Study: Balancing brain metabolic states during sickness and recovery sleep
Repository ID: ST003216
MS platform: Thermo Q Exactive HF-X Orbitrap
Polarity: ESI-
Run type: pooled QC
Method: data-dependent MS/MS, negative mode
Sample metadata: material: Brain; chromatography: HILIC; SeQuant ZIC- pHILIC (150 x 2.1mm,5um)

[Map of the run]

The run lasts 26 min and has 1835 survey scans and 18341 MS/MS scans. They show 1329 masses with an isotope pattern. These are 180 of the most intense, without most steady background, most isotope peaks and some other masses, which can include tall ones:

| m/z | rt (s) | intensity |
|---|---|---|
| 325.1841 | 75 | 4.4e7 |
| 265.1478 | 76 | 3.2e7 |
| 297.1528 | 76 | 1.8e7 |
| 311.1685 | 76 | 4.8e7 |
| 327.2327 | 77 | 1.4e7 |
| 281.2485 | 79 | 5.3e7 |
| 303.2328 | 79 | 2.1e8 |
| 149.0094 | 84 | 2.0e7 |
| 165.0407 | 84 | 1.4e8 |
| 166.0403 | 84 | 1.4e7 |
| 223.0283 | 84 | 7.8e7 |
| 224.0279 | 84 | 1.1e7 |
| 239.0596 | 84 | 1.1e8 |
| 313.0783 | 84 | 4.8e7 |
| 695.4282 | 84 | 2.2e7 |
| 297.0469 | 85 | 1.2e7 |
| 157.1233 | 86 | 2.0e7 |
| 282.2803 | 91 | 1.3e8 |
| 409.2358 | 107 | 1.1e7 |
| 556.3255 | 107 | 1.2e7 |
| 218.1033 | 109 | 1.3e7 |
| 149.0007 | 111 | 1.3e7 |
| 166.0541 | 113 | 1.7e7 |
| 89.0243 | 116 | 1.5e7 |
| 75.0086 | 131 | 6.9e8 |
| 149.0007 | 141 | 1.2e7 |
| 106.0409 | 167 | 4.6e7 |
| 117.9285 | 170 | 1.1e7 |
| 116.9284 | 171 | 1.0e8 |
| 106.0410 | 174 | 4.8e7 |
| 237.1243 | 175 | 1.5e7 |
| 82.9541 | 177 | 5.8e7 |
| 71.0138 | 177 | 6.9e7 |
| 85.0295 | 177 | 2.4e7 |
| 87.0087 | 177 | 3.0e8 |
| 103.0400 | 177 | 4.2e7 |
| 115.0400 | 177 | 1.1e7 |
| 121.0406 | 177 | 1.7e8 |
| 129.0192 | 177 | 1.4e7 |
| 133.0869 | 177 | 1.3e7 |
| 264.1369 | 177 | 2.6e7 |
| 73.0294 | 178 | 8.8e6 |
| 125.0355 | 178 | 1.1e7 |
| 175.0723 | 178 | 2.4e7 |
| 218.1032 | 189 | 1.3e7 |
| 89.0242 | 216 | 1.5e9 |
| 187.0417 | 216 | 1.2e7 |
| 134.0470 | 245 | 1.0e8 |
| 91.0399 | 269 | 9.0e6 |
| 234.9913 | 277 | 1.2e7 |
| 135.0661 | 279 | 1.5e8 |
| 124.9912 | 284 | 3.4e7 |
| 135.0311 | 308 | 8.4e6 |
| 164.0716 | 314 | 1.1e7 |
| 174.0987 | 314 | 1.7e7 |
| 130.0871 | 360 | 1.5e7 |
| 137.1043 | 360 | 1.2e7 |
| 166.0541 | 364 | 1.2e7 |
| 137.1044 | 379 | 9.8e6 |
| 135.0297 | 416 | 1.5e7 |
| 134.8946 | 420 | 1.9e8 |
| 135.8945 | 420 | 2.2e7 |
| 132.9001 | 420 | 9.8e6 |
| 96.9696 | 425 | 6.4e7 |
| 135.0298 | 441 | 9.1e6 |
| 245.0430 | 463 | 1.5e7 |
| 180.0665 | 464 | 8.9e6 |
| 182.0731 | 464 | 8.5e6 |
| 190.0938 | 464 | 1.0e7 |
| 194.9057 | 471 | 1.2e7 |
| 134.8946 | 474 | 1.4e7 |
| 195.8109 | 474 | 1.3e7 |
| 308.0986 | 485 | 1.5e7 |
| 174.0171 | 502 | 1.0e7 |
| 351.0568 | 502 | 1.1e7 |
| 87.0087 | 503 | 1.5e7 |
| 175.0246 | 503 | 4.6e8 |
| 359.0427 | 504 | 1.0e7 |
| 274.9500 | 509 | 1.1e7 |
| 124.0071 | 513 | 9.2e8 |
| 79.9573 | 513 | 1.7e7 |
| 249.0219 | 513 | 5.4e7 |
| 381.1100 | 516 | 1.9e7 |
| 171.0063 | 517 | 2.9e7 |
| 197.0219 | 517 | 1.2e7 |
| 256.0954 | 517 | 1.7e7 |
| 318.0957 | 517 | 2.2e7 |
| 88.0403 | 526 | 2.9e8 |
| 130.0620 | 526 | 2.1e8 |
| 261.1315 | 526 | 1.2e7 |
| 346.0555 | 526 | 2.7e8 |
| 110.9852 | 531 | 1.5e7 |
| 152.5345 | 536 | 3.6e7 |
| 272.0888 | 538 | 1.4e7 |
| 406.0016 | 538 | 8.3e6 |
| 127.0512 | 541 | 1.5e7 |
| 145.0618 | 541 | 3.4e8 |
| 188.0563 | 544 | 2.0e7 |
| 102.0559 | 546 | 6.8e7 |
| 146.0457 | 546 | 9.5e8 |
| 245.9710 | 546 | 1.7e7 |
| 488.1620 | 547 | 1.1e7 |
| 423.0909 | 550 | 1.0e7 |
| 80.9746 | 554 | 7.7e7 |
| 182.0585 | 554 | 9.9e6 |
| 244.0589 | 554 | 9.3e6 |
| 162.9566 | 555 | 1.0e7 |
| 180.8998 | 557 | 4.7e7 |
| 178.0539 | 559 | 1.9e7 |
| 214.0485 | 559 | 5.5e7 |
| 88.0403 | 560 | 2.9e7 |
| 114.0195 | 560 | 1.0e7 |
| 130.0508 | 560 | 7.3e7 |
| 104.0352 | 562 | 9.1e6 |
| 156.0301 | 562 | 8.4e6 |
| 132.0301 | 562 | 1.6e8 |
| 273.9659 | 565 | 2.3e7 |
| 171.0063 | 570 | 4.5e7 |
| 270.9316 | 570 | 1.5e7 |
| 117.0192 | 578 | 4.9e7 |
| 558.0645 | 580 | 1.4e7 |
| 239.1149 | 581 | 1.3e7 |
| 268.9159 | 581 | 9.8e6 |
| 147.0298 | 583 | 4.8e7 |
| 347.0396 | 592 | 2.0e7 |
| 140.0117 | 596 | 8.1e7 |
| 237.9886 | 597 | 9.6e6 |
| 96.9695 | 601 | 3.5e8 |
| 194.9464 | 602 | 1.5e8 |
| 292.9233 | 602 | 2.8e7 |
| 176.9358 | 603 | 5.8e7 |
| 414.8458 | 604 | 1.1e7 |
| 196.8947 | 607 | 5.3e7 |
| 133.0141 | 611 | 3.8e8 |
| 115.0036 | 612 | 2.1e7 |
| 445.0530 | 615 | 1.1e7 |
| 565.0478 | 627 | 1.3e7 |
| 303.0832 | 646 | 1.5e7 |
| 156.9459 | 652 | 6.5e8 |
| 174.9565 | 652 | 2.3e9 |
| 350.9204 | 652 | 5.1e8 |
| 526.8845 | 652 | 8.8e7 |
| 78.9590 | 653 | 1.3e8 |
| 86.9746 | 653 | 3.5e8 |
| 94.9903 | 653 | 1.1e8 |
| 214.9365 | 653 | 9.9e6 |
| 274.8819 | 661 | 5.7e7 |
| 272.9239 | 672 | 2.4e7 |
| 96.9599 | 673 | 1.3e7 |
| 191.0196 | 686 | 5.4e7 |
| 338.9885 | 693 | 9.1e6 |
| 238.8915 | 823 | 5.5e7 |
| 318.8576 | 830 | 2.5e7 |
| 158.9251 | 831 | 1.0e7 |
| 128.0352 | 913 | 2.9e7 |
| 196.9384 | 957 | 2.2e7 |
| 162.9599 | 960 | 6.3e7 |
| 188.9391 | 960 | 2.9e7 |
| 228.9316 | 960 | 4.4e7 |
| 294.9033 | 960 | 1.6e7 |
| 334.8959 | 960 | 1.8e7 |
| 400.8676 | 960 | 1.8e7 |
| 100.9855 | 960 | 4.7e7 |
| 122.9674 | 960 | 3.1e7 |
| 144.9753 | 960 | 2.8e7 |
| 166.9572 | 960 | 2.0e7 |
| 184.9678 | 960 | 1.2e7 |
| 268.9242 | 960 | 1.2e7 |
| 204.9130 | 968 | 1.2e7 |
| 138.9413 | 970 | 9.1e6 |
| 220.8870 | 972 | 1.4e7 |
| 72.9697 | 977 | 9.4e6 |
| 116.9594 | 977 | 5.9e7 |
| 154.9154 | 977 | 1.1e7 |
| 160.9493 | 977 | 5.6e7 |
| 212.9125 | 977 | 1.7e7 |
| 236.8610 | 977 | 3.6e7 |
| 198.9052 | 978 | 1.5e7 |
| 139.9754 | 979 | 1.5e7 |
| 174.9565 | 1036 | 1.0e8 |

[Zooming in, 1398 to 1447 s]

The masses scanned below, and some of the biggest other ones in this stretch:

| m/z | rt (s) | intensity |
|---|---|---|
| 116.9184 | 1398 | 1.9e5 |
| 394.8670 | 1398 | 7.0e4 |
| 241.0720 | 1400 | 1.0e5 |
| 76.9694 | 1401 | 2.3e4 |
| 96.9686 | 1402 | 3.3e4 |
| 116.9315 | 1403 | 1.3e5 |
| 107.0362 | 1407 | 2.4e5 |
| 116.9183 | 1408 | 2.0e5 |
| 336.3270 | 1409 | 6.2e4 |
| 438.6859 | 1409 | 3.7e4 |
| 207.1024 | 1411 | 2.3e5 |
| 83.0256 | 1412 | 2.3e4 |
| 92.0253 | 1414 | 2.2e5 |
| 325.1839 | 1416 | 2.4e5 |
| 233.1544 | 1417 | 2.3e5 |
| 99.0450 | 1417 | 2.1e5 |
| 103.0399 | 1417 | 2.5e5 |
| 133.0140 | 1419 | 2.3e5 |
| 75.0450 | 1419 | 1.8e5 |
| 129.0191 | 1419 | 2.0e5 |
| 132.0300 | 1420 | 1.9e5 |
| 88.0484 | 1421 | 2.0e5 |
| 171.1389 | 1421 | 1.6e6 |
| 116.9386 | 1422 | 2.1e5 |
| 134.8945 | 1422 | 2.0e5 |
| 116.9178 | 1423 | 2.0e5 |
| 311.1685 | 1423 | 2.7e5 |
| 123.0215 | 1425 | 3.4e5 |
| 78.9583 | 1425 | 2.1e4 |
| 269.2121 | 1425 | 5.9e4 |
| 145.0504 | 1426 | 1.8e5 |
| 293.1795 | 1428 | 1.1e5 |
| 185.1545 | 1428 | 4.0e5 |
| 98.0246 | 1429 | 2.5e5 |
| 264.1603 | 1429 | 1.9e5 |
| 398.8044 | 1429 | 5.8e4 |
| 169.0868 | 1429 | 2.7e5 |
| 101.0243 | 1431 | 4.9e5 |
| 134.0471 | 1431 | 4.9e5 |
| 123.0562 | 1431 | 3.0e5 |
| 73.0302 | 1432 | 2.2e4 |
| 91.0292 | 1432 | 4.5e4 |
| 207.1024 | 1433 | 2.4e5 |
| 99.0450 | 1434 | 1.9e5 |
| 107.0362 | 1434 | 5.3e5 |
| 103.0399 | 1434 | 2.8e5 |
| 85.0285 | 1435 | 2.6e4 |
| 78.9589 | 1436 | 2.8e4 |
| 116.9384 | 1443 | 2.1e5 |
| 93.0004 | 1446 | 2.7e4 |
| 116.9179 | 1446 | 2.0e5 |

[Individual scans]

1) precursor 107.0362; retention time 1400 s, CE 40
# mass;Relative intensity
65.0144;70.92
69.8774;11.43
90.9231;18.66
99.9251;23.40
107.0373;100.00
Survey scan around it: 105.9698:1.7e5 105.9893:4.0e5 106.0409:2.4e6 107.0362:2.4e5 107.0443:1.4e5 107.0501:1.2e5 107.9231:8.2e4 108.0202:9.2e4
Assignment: Ion C4H3N4-, likely [M-H]- of C4H4N4; structure open. Estimated probability 0.86. The spectrum may be mixed.
Assigned peaks: 65.0144 = C3HN2- (loss of CH2N2); 107.0373 = C4H3N4- (precursor)

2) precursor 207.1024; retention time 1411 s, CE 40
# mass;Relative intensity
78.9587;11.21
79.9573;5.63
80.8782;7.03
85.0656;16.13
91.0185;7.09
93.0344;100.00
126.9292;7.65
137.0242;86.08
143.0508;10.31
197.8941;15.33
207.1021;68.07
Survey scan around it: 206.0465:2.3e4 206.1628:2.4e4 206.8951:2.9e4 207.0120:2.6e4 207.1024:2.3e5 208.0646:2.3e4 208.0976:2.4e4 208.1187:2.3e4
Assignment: Ion C12H15O3-, likely [M-H]- of C12H16O3; structure open. Estimated probability 1.00.
Assigned peaks: 85.0656 = C5H9O-; 93.0344 = C6H5O-; 137.0242 = C7H5O3- (loss of C5H10); 143.0508 = C10H7O-; 207.1021 = C12H15O3- (precursor)
Chance of each structure for C12H16O3 [M-H]-: 0.36 Isoamyl salicylate, CC(C)CCOC(=O)c1ccccc1O; 0.21 Amyl salicylate, CCCCCOC(=O)c1ccccc1O; 0.04 2-methylbutyl 2-hydroxybenzoate, CCC(C)COC(=O)c1ccccc1O; 0.39 not listed

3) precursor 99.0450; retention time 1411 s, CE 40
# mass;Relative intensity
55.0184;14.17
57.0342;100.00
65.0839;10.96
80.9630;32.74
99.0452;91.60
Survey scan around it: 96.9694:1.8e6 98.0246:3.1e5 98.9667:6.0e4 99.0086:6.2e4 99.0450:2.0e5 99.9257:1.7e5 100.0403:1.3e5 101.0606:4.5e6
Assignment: Ion C5H7O2-, likely [M-H]- of C5H8O2; structure open. Estimated probability 0.97.
Assigned peaks: 55.0184 = C3H3O- (loss of C2H4O); 57.0342 = C3H5O- (loss of C2H2O); 99.0452 = C5H7O2- (precursor)

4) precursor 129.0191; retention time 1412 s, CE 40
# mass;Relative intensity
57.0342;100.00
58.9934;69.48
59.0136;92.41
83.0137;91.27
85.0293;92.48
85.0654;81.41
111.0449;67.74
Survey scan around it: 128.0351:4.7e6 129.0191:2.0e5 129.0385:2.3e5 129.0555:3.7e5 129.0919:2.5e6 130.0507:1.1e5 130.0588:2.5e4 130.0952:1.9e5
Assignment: Ion formula C5H5O4-; adduct and structure open. Estimated probability 1.00.
Assigned peaks: 57.0342 = C3H5O- (loss of C2O3); 59.0136 = C2H3O2- (loss of C3H2O2); 83.0137 = C4H3O2- (loss of CH2O2); 85.0293 = C4H5O2- (loss of CO2)

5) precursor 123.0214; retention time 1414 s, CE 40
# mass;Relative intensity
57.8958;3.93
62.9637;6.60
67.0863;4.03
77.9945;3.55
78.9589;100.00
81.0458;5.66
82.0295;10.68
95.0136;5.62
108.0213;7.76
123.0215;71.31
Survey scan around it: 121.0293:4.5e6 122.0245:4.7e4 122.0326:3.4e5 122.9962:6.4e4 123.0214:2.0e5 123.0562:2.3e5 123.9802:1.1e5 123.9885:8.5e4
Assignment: Ion C3H8O3P-, likely [M-H]- of C3H9O3P; structure open. Estimated probability 0.97. Class: Organic phosphonic acids and derivatives.
Assigned peaks: 78.9589 = O3P- (loss of C3H8); 123.0215 = C3H8O3P- (precursor)
Chance of each structure for C3H9O3P [M-H]-: 0.28 propylphosphonic acid, CCCP(=O)(O)O; 0.09 propan-2-ylphosphonic acid, CC(C)P(=O)(O)O; 0.63 not listed

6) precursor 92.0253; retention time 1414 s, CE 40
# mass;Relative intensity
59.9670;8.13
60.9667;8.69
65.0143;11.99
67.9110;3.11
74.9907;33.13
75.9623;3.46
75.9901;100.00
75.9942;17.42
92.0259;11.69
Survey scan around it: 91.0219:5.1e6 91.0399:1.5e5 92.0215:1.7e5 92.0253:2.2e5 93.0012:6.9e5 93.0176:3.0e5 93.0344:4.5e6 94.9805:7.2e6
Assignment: Ion formula C4H2N3-; adduct and structure open. Possibly formed in the source. Much of the strong signal is not assigned to this ion. The spectrum may be mixed.

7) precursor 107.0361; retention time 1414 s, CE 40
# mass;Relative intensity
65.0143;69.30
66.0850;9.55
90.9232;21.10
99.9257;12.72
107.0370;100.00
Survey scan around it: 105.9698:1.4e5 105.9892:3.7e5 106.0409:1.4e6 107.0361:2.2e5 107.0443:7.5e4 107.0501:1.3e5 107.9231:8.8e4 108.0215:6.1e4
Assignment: Ion formula C4H3N4-; adduct and structure open. Possibly formed in the source. Estimated probability 1.00.
Assigned peaks: 65.0143 = C3HN2- (loss of CH2N2); 107.0370 = C4H3N4- (precursor)

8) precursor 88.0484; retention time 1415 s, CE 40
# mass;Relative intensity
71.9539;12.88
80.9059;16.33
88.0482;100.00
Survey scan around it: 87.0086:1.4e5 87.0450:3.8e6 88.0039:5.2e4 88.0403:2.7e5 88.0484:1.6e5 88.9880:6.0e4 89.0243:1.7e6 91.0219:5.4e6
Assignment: Best ion formula, uncertain: C4H7O2-. What was isolated is the M+1 isotope of that ion. The spectrum may be mixed.

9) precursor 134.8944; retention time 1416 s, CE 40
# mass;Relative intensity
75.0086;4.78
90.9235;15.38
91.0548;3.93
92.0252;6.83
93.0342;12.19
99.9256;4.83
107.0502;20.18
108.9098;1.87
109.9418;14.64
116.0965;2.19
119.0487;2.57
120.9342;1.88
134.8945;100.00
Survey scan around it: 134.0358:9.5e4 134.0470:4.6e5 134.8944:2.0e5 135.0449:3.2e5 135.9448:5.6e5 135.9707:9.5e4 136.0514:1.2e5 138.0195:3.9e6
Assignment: No formula scored well. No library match. The spectrum may be mixed.

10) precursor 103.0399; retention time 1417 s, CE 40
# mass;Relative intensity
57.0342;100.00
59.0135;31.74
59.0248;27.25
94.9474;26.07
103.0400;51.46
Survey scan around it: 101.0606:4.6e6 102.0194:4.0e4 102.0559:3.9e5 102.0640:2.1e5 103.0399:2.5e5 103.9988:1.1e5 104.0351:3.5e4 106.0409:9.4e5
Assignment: Ion formula C4H7O3-; adduct and structure open. Estimated probability 1.00.
Assigned peaks: 57.0342 = C3H5O- (loss of CH2O2); 59.0135 = C2H3O2- (loss of C2H4O); 103.0400 = C4H7O3- (precursor)

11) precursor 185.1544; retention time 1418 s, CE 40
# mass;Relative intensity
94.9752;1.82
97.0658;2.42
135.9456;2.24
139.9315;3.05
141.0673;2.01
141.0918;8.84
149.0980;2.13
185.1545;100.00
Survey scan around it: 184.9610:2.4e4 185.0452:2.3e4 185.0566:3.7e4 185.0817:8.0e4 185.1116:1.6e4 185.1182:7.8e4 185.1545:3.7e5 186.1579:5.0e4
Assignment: Ion C11H21O2-, likely [M-H]- of C11H22O2; structure open. Estimated probability 0.98.
Assigned peaks: 97.0658 = C6H9O- (loss of C5H12O); 141.0918 = C8H13O2- (loss of C3H8); 185.1545 = C11H21O2- (precursor)
Chance of each structure for C11H22O2 [M-H]-: 0.23 Undecanoic acid, CCCCCCCCCCC(=O)O; 0.77 not listed

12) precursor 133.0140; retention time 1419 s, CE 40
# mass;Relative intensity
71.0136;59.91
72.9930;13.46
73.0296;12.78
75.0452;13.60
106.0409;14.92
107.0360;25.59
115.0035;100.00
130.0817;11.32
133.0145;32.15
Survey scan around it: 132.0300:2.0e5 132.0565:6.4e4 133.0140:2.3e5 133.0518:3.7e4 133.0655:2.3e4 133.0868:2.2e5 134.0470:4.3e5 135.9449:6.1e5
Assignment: Ion formula C4H5O5-; adduct and structure open. Estimated probability 1.00.
Assigned peaks: 71.0136 = C3H3O2- (loss of CH2O3); 72.9930 = C2HO3- (loss of C2H4O2); 115.0035 = C4H3O4- (loss of H2O); 133.0145 = C4H5O5- (precursor)

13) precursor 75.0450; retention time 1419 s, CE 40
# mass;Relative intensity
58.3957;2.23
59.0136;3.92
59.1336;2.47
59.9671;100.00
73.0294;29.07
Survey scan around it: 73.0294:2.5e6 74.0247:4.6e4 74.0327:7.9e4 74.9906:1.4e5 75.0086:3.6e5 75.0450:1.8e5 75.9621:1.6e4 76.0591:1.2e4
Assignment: Ion C3H7O2-, likely [M-H]- of C3H8O2; structure open. The spectrum may be mixed.

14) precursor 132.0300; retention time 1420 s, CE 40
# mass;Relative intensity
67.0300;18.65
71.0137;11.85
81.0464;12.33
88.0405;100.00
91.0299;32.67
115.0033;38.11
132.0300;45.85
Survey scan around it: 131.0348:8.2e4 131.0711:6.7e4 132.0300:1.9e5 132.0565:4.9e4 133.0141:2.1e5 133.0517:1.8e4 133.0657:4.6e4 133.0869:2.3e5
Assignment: Ion formula C4H6NO4-; adduct and structure open. Estimated probability 1.00. Class: Carboxylic acids and derivatives.
Assigned peaks: 71.0137 = C3H3O2- (loss of CH3NO2); 88.0405 = C3H6NO2- (loss of CO2); 115.0033 = C4H3O4- (loss of NH3); 132.0300 = C4H6NO4- (precursor)

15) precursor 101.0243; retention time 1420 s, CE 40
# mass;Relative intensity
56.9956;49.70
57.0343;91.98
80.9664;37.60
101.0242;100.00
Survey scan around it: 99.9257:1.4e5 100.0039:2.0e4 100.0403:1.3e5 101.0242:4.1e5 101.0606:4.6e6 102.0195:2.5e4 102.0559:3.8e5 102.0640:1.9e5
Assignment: Ion formula C4H5O3-; adduct and structure open. Estimated probability 1.00.
Assigned peaks: 57.0343 = C3H5O- (loss of CO2); 101.0242 = C4H5O3- (precursor)

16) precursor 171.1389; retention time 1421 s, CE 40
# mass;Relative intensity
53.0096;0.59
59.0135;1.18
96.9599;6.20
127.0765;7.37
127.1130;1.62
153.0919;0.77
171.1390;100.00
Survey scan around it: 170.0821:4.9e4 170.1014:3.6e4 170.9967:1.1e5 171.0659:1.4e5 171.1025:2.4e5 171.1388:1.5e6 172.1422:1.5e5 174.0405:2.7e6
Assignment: Ion C10H19O2-, likely [M-H]- of C10H20O2; structure open. Estimated probability 0.99.
Assigned peaks: 59.0135 = C2H3O2-; 127.0765 = C7H11O2- (loss of C3H8); 127.1130 = C8H15O- (loss of C2H4O); 171.1390 = C10H19O2- (precursor)

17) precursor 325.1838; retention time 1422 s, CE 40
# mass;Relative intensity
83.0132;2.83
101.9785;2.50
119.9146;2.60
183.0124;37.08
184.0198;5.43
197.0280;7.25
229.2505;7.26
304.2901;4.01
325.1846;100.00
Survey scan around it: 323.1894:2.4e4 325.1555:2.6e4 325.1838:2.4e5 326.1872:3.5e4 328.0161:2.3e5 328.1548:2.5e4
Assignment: Ion C18H29O3S-, likely [M-H]- of C18H30O3S; structure open. Estimated probability 0.94. Class: Benzene and substituted derivatives.
Assigned peaks: 83.0132 = C4H3O2-; 183.0124 = C8H7O3S-; 184.0198 = C8H8O3S-•; 197.0280 = C9H9O3S-; 325.1846 = C18H29O3S- (precursor)
Chance of each structure for C18H30O3S [M-H]-: 0.24 4-dodecan-6-ylbenzenesulfonic acid, CCCCCCC(CCCCC)c1ccc(S(=O)(=O)O)cc1; 0.13 4-dodecan-3-ylbenzenesulfonic acid, CCCCCCCCCC(CC)c1ccc(S(=O)(=O)O)cc1; 0.11 4-dodecan-5-ylbenzenesulfonic acid, CCCCCCCC(CCCC)c1ccc(S(=O)(=O)O)cc1; 0.05 Dodecylbenzenesulfonic acid, CCCCCCCCCCCCc1ccc(S(=O)(=O)O)cc1; 0.04 4-dodecan-4-ylbenzenesulfonic acid, CCCCCCCCC(CCC)c1ccc(S(=O)(=O)O)cc1; 0.43 not listed

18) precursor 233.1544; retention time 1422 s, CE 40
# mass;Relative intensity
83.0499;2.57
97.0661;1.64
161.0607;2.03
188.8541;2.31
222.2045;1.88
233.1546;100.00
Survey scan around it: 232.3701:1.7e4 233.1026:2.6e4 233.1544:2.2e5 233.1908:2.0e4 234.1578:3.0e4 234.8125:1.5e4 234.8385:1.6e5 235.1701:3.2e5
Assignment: Ion formula C15H21O2-; adduct and structure open. Estimated probability 0.99.
Assigned peaks: 83.0499 = C5H7O-; 97.0661 = C6H9O-; 161.0607 = C10H9O2- (loss of C5H12); 233.1546 = C15H21O2- (precursor)

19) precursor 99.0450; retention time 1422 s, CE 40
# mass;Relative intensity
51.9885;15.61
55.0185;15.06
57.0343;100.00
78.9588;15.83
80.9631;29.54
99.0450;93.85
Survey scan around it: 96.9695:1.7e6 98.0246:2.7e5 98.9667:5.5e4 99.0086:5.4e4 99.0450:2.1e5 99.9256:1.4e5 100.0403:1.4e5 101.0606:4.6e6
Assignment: Ion C5H7O2-, likely [M-H]- of C5H8O2; structure open. Estimated probability 0.96.
Assigned peaks: 55.0185 = C3H3O- (loss of C2H4O); 57.0343 = C3H5O- (loss of C2H2O); 99.0450 = C5H7O2- (precursor)

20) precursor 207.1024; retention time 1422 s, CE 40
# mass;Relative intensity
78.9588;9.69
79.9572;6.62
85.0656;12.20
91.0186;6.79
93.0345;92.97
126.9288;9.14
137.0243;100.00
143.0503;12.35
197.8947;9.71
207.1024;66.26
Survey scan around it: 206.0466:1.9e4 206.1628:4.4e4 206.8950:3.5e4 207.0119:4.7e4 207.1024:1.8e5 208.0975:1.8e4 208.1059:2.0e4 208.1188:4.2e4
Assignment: Ion C12H15O3-, likely [M-H]- of C12H16O3; structure open. Estimated probability 1.00.
Assigned peaks: 85.0656 = C5H9O-; 93.0345 = C6H5O-; 137.0243 = C7H5O3- (loss of C5H10); 143.0503 = C10H7O-; 207.1024 = C12H15O3- (precursor)
Chance of each structure for C12H16O3 [M-H]-: 0.36 Isoamyl salicylate, CC(C)CCOC(=O)c1ccccc1O; 0.21 Amyl salicylate, CCCCCOC(=O)c1ccccc1O; 0.04 2-methylbutyl 2-hydroxybenzoate, CCC(C)COC(=O)c1ccccc1O; 0.39 not listed

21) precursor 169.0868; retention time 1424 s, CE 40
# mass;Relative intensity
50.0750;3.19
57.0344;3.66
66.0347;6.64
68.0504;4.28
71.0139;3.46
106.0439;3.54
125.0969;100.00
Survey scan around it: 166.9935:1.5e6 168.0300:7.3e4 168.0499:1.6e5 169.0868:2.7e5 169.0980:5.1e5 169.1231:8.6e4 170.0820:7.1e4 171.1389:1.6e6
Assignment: Ion C9H13O3-, likely [M-H]- of C9H14O3; structure open. Estimated probability 0.97.
Assigned peaks: 125.0969 = C8H13O- (loss of CO2)
Chance of each structure for C9H14O3 [M-H]-: 0.07 CC(=O)C1CC(C(=O)O)C1(C)C; 0.07 2,2-dimethyl-4-oxocyclohexane-1-carboxylic acid, CC1(C)CC(=O)CCC1C(=O)O; 0.05 3,3-dimethyl-4-oxocyclohexane-1-carboxylic acid, CC1(C)CC(C(=O)O)CCC1=O; 0.04 2,2-dimethyl-5-oxocyclohexane-1-carboxylic acid, CC1(C)CCC(=O)CC1C(=O)O; 0.03 1-methyl-2-oxabicyclo[2.2.2]octane-3-carboxylic acid, CC12CCC(CC1)C(C(=O)O)O2; 0.74 not listed

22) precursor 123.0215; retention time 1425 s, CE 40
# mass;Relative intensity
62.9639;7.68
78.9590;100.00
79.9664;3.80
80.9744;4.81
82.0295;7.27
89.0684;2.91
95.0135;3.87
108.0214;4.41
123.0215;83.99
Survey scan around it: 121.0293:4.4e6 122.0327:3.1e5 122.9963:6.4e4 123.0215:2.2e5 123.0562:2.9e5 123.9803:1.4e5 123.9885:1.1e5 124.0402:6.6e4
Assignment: Ion C3H8O3P-, likely [M-H]- of C3H9O3P; structure open. Estimated probability 0.97. Class: Organic phosphonic acids and derivatives.
Assigned peaks: 78.9590 = O3P- (loss of C3H8); 80.9744 = H2O3P- (loss of C3H6); 123.0215 = C3H8O3P- (precursor)
Chance of each structure for C3H9O3P [M-H]-: 0.28 propylphosphonic acid, CCCP(=O)(O)O; 0.09 propan-2-ylphosphonic acid, CC(C)P(=O)(O)O; 0.63 not listed

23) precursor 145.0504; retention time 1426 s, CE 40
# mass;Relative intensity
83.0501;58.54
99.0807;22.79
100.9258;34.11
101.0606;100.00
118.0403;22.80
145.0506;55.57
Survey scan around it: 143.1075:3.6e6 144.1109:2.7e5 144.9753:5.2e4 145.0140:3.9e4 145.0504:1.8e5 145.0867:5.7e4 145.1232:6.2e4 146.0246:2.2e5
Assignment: Ion formula C6H9O4-; adduct and structure open. Estimated probability 1.00. Class: Fatty Acyls.
Assigned peaks: 83.0501 = C5H7O- (loss of CH2O3); 101.0606 = C5H9O2- (loss of CO2); 145.0506 = C6H9O4- (precursor)

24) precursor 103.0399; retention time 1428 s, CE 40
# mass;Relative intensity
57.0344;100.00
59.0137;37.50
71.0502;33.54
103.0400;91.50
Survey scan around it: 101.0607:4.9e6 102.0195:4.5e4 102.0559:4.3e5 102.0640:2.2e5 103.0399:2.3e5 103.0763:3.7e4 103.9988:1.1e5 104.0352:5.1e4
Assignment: Ion formula C4H7O3-; adduct and structure open. Estimated probability 1.00.
Assigned peaks: 57.0344 = C3H5O- (loss of CH2O2); 59.0137 = C2H3O2- (loss of C2H4O); 103.0400 = C4H7O3- (precursor)

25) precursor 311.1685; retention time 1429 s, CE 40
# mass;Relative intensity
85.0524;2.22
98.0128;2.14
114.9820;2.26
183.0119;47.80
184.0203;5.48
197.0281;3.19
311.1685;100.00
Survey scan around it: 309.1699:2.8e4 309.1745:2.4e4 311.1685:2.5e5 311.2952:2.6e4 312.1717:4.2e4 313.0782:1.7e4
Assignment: Ion formula C17H27O3S-; adduct and structure open. Estimated probability 1.00.
Assigned peaks: 183.0119 = C8H7O3S-; 184.0203 = C8H8O3S-•; 197.0281 = C9H9O3S-; 311.1685 = C17H27O3S- (precursor)

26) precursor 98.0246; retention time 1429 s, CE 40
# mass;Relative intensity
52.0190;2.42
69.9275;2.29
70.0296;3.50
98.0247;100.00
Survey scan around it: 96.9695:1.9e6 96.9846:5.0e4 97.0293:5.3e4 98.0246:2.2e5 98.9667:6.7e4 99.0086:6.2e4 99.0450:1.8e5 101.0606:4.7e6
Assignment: Ion formula C4H4NO2-; adduct and structure open. Estimated probability 0.99.
Assigned peaks: 52.0190 = C3H2N- (loss of CH2O2); 70.0296 = C3H4NO- (loss of CO); 98.0247 = C4H4NO2- (precursor)

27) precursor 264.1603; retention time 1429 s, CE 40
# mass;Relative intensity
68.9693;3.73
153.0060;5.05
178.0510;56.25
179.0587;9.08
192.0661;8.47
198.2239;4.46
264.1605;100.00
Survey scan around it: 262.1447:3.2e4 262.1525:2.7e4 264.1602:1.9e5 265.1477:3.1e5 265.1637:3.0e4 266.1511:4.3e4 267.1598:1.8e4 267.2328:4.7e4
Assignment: Ion C15H22NO3-, likely [M-H]- of C15H23NO3; structure open. Estimated probability 0.98.
Assigned peaks: 178.0510 = C9H8NO3- (loss of C6H14); 179.0587 = C9H9NO3-•; 192.0661 = C10H10NO3- (loss of C5H12); 264.1605 = C15H22NO3- (precursor)

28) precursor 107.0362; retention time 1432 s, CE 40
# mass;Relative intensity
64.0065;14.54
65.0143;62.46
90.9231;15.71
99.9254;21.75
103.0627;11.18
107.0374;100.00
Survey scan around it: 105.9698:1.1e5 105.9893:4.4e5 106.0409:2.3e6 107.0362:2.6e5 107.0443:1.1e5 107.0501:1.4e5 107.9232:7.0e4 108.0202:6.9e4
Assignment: Ion C4H3N4-, likely [M-H]- of C4H4N4; structure open. Estimated probability 0.97.
Assigned peaks: 64.0065 = C3N2-•; 65.0143 = C3HN2- (loss of CH2N2); 107.0374 = C4H3N4- (precursor)

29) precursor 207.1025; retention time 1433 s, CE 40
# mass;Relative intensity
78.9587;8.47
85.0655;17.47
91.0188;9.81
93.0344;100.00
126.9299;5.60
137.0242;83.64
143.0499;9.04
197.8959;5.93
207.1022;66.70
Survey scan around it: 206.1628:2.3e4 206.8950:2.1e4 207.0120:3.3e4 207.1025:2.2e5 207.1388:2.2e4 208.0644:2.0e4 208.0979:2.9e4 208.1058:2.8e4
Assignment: Ion C12H15O3-, likely [M-H]- of C12H16O3; structure open. Estimated probability 1.00. Class: Benzene and substituted derivatives.
Assigned peaks: 85.0655 = C5H9O-; 93.0344 = C6H5O-; 137.0242 = C7H5O3- (loss of C5H10); 143.0499 = C10H7O-; 207.1022 = C12H15O3- (precursor)
Chance of each structure for C12H16O3 [M-H]-: 0.36 Isoamyl salicylate, CC(C)CCOC(=O)c1ccccc1O; 0.21 Amyl salicylate, CCCCCOC(=O)c1ccccc1O; 0.04 2-methylbutyl 2-hydroxybenzoate, CCC(C)COC(=O)c1ccccc1O; 0.39 not listed

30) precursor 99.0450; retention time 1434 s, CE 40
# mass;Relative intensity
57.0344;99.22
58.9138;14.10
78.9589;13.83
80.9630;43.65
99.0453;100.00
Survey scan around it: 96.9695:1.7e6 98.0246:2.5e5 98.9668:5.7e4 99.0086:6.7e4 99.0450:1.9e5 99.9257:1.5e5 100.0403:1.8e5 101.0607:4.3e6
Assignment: Ion C5H7O2-, likely [M-H]- of C5H8O2; structure open. Estimated probability 0.97.
Assigned peaks: 57.0344 = C3H5O- (loss of C2H2O); 99.0453 = C5H7O2- (precursor)

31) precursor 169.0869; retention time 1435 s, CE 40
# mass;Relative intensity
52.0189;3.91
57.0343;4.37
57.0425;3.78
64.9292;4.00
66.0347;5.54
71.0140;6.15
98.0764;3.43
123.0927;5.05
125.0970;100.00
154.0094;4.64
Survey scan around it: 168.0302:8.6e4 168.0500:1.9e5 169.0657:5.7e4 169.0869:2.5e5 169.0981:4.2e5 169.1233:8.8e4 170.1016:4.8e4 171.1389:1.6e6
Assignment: Ion C9H13O3-, likely [M-H]- of C9H14O3; structure open. Estimated probability 0.96.
Assigned peaks: 57.0343 = C3H5O-; 71.0140 = C3H3O2- (loss of C6H10O); 125.0970 = C8H13O- (loss of CO2)
Chance of each structure for C9H14O3 [M-H]-: 0.07 CC(=O)C1CC(C(=O)O)C1(C)C; 0.07 2,2-dimethyl-4-oxocyclohexane-1-carboxylic acid, CC1(C)CC(=O)CCC1C(=O)O; 0.05 3,3-dimethyl-4-oxocyclohexane-1-carboxylic acid, CC1(C)CC(C(=O)O)CCC1=O; 0.04 2,2-dimethyl-5-oxocyclohexane-1-carboxylic acid, CC1(C)CCC(=O)CC1C(=O)O; 0.03 1-methyl-2-oxabicyclo[2.2.2]octane-3-carboxylic acid, CC12CCC(CC1)C(C(=O)O)O2; 0.74 not listed

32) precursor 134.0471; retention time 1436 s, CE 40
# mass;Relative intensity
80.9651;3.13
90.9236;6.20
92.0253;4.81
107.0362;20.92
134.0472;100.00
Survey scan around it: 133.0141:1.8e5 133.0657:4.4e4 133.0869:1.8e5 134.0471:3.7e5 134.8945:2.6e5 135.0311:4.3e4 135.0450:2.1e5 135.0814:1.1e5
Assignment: Ion formula C5H4N5-; adduct and structure open. Estimated probability 1.00.
Assigned peaks: 92.0253 = C4H2N3- (loss of CH2N2); 107.0362 = C4H3N4- (loss of HCN); 134.0472 = C5H4N5- (precursor)

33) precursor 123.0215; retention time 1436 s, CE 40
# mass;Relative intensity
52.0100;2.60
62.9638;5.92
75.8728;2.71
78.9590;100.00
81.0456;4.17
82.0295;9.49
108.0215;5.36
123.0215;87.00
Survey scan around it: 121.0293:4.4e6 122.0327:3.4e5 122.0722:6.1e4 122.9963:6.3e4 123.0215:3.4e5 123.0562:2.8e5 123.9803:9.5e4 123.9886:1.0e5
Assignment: Ion C3H8O3P-, likely [M-H]- of C3H9O3P; structure open. Estimated probability 0.97. Class: Organic phosphonic acids and derivatives.
Assigned peaks: 78.9590 = O3P- (loss of C3H8); 123.0215 = C3H8O3P- (precursor)
Chance of each structure for C3H9O3P [M-H]-: 0.28 propylphosphonic acid, CCCP(=O)(O)O; 0.09 propan-2-ylphosphonic acid, CC(C)P(=O)(O)O; 0.63 not listed

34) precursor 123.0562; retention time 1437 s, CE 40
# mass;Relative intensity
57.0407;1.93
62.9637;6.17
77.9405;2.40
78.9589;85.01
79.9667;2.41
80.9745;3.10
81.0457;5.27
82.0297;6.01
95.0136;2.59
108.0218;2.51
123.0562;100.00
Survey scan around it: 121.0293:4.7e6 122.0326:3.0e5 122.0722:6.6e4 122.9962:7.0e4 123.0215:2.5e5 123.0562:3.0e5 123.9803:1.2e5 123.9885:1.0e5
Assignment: Ion C6H7N2O-, likely [M-H]- of C6H8N2O; structure open. The spectrum may be mixed.

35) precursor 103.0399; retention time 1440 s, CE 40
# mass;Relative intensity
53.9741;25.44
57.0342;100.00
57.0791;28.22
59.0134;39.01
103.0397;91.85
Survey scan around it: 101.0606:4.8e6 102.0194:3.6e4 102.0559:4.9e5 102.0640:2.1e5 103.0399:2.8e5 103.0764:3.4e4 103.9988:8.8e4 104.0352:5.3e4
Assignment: Ion formula C4H7O3-; adduct and structure open. Estimated probability 1.00.
Assigned peaks: 57.0342 = C3H5O- (loss of CH2O2); 59.0134 = C2H3O2- (loss of C2H4O); 103.0397 = C4H7O3- (precursor)

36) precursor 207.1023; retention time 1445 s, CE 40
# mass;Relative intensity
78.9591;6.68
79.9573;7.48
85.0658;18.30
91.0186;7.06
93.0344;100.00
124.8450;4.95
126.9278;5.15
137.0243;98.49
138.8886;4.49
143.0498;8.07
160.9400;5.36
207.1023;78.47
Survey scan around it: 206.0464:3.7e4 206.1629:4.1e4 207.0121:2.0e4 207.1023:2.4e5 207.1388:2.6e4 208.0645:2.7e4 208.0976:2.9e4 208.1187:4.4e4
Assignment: Ion C12H15O3-, likely [M-H]- of C12H16O3; structure open. Estimated probability 1.00. Class: Benzene and substituted derivatives.
Assigned peaks: 85.0658 = C5H9O-; 93.0344 = C6H5O-; 137.0243 = C7H5O3- (loss of C5H10); 143.0498 = C10H7O-; 207.1023 = C12H15O3- (precursor)
Chance of each structure for C12H16O3 [M-H]-: 0.36 Isoamyl salicylate, CC(C)CCOC(=O)c1ccccc1O; 0.21 Amyl salicylate, CCCCCOC(=O)c1ccccc1O; 0.04 2-methylbutyl 2-hydroxybenzoate, CCC(C)COC(=O)c1ccccc1O; 0.39 not listed

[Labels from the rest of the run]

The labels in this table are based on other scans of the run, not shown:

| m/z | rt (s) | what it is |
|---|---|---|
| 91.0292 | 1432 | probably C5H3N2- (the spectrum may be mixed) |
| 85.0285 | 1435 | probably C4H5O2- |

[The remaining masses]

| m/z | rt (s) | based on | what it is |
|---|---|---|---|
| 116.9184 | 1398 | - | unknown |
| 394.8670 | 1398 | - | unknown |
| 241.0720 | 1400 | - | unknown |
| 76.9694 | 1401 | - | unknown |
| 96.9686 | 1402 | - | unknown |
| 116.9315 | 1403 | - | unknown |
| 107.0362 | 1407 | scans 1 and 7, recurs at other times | probably C4H4N4 [M-H]- (the spectrum may be mixed) (perhaps background, or a peak's tail) |
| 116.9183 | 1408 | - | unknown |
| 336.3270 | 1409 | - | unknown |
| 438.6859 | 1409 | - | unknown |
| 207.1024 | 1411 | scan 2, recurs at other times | probably C12H16O3 [M-H]- (perhaps background, or a peak's tail) |
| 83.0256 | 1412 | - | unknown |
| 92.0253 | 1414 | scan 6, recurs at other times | probably C4H2N3- (the spectrum may be mixed) (perhaps background, or a peak's tail) |
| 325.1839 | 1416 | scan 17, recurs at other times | probably C18H30O3S [M-H]- (perhaps background, or a peak's tail) |
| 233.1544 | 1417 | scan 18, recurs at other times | C15H21O2- (perhaps background, or a peak's tail) |
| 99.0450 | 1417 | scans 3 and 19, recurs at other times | probably C5H8O2 [M-H]- (perhaps background, or a peak's tail) |
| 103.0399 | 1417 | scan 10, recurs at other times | C4H7O3- (perhaps background, or a peak's tail) |
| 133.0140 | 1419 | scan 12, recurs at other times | C4H5O5- (perhaps background, or a peak's tail) |
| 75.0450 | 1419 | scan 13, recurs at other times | probably C3H8O2 [M-H]- (the spectrum may be mixed) (perhaps background, or a peak's tail) |
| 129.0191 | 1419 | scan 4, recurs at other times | C5H5O4- (perhaps background, or a peak's tail) |
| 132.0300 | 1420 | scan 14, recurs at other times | C4H6NO4- (perhaps background, or a peak's tail) |
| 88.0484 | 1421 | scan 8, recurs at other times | perhaps an isotope peak of C4H7O2- (perhaps background, or a peak's tail) |
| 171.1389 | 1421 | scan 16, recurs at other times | probably C10H20O2 [M-H]- (perhaps background, or a peak's tail) |
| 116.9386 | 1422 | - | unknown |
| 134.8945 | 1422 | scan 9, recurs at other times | unknown (perhaps background, or a peak's tail) |
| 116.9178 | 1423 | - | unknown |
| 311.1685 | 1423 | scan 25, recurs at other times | C17H27O3S- (perhaps background, or a peak's tail) |
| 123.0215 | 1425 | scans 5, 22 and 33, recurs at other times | probably C3H9O3P [M-H]- (perhaps background, or a peak's tail) |
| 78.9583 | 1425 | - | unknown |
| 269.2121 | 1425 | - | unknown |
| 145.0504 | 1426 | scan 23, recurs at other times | C6H9O4- (perhaps background, or a peak's tail) |
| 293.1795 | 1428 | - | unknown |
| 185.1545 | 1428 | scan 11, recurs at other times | probably C11H22O2 [M-H]- (perhaps background, or a peak's tail) |
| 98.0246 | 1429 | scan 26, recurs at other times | C4H4NO2- (perhaps background, or a peak's tail) |
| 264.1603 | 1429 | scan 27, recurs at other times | probably C15H23NO3 [M-H]- (perhaps background, or a peak's tail) |
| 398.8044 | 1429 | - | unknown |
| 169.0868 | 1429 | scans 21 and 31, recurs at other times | probably C9H14O3 [M-H]- (perhaps background, or a peak's tail) |
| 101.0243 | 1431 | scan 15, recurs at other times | C4H5O3- (perhaps background, or a peak's tail) |
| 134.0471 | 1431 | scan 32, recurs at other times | C5H4N5- (perhaps background, or a peak's tail) |
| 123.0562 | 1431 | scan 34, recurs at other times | probably C6H8N2O [M-H]- (the spectrum may be mixed) (perhaps background, or a peak's tail) |
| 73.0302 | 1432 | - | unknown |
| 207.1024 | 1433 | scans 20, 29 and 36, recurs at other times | probably C12H16O3 [M-H]- (perhaps background, or a peak's tail) |
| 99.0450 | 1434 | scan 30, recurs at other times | probably C5H8O2 [M-H]- (perhaps background, or a peak's tail) |
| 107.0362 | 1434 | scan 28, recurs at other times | probably C4H4N4 [M-H]- (perhaps background, or a peak's tail) |
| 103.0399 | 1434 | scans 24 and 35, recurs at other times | C4H7O3- (perhaps background, or a peak's tail) |
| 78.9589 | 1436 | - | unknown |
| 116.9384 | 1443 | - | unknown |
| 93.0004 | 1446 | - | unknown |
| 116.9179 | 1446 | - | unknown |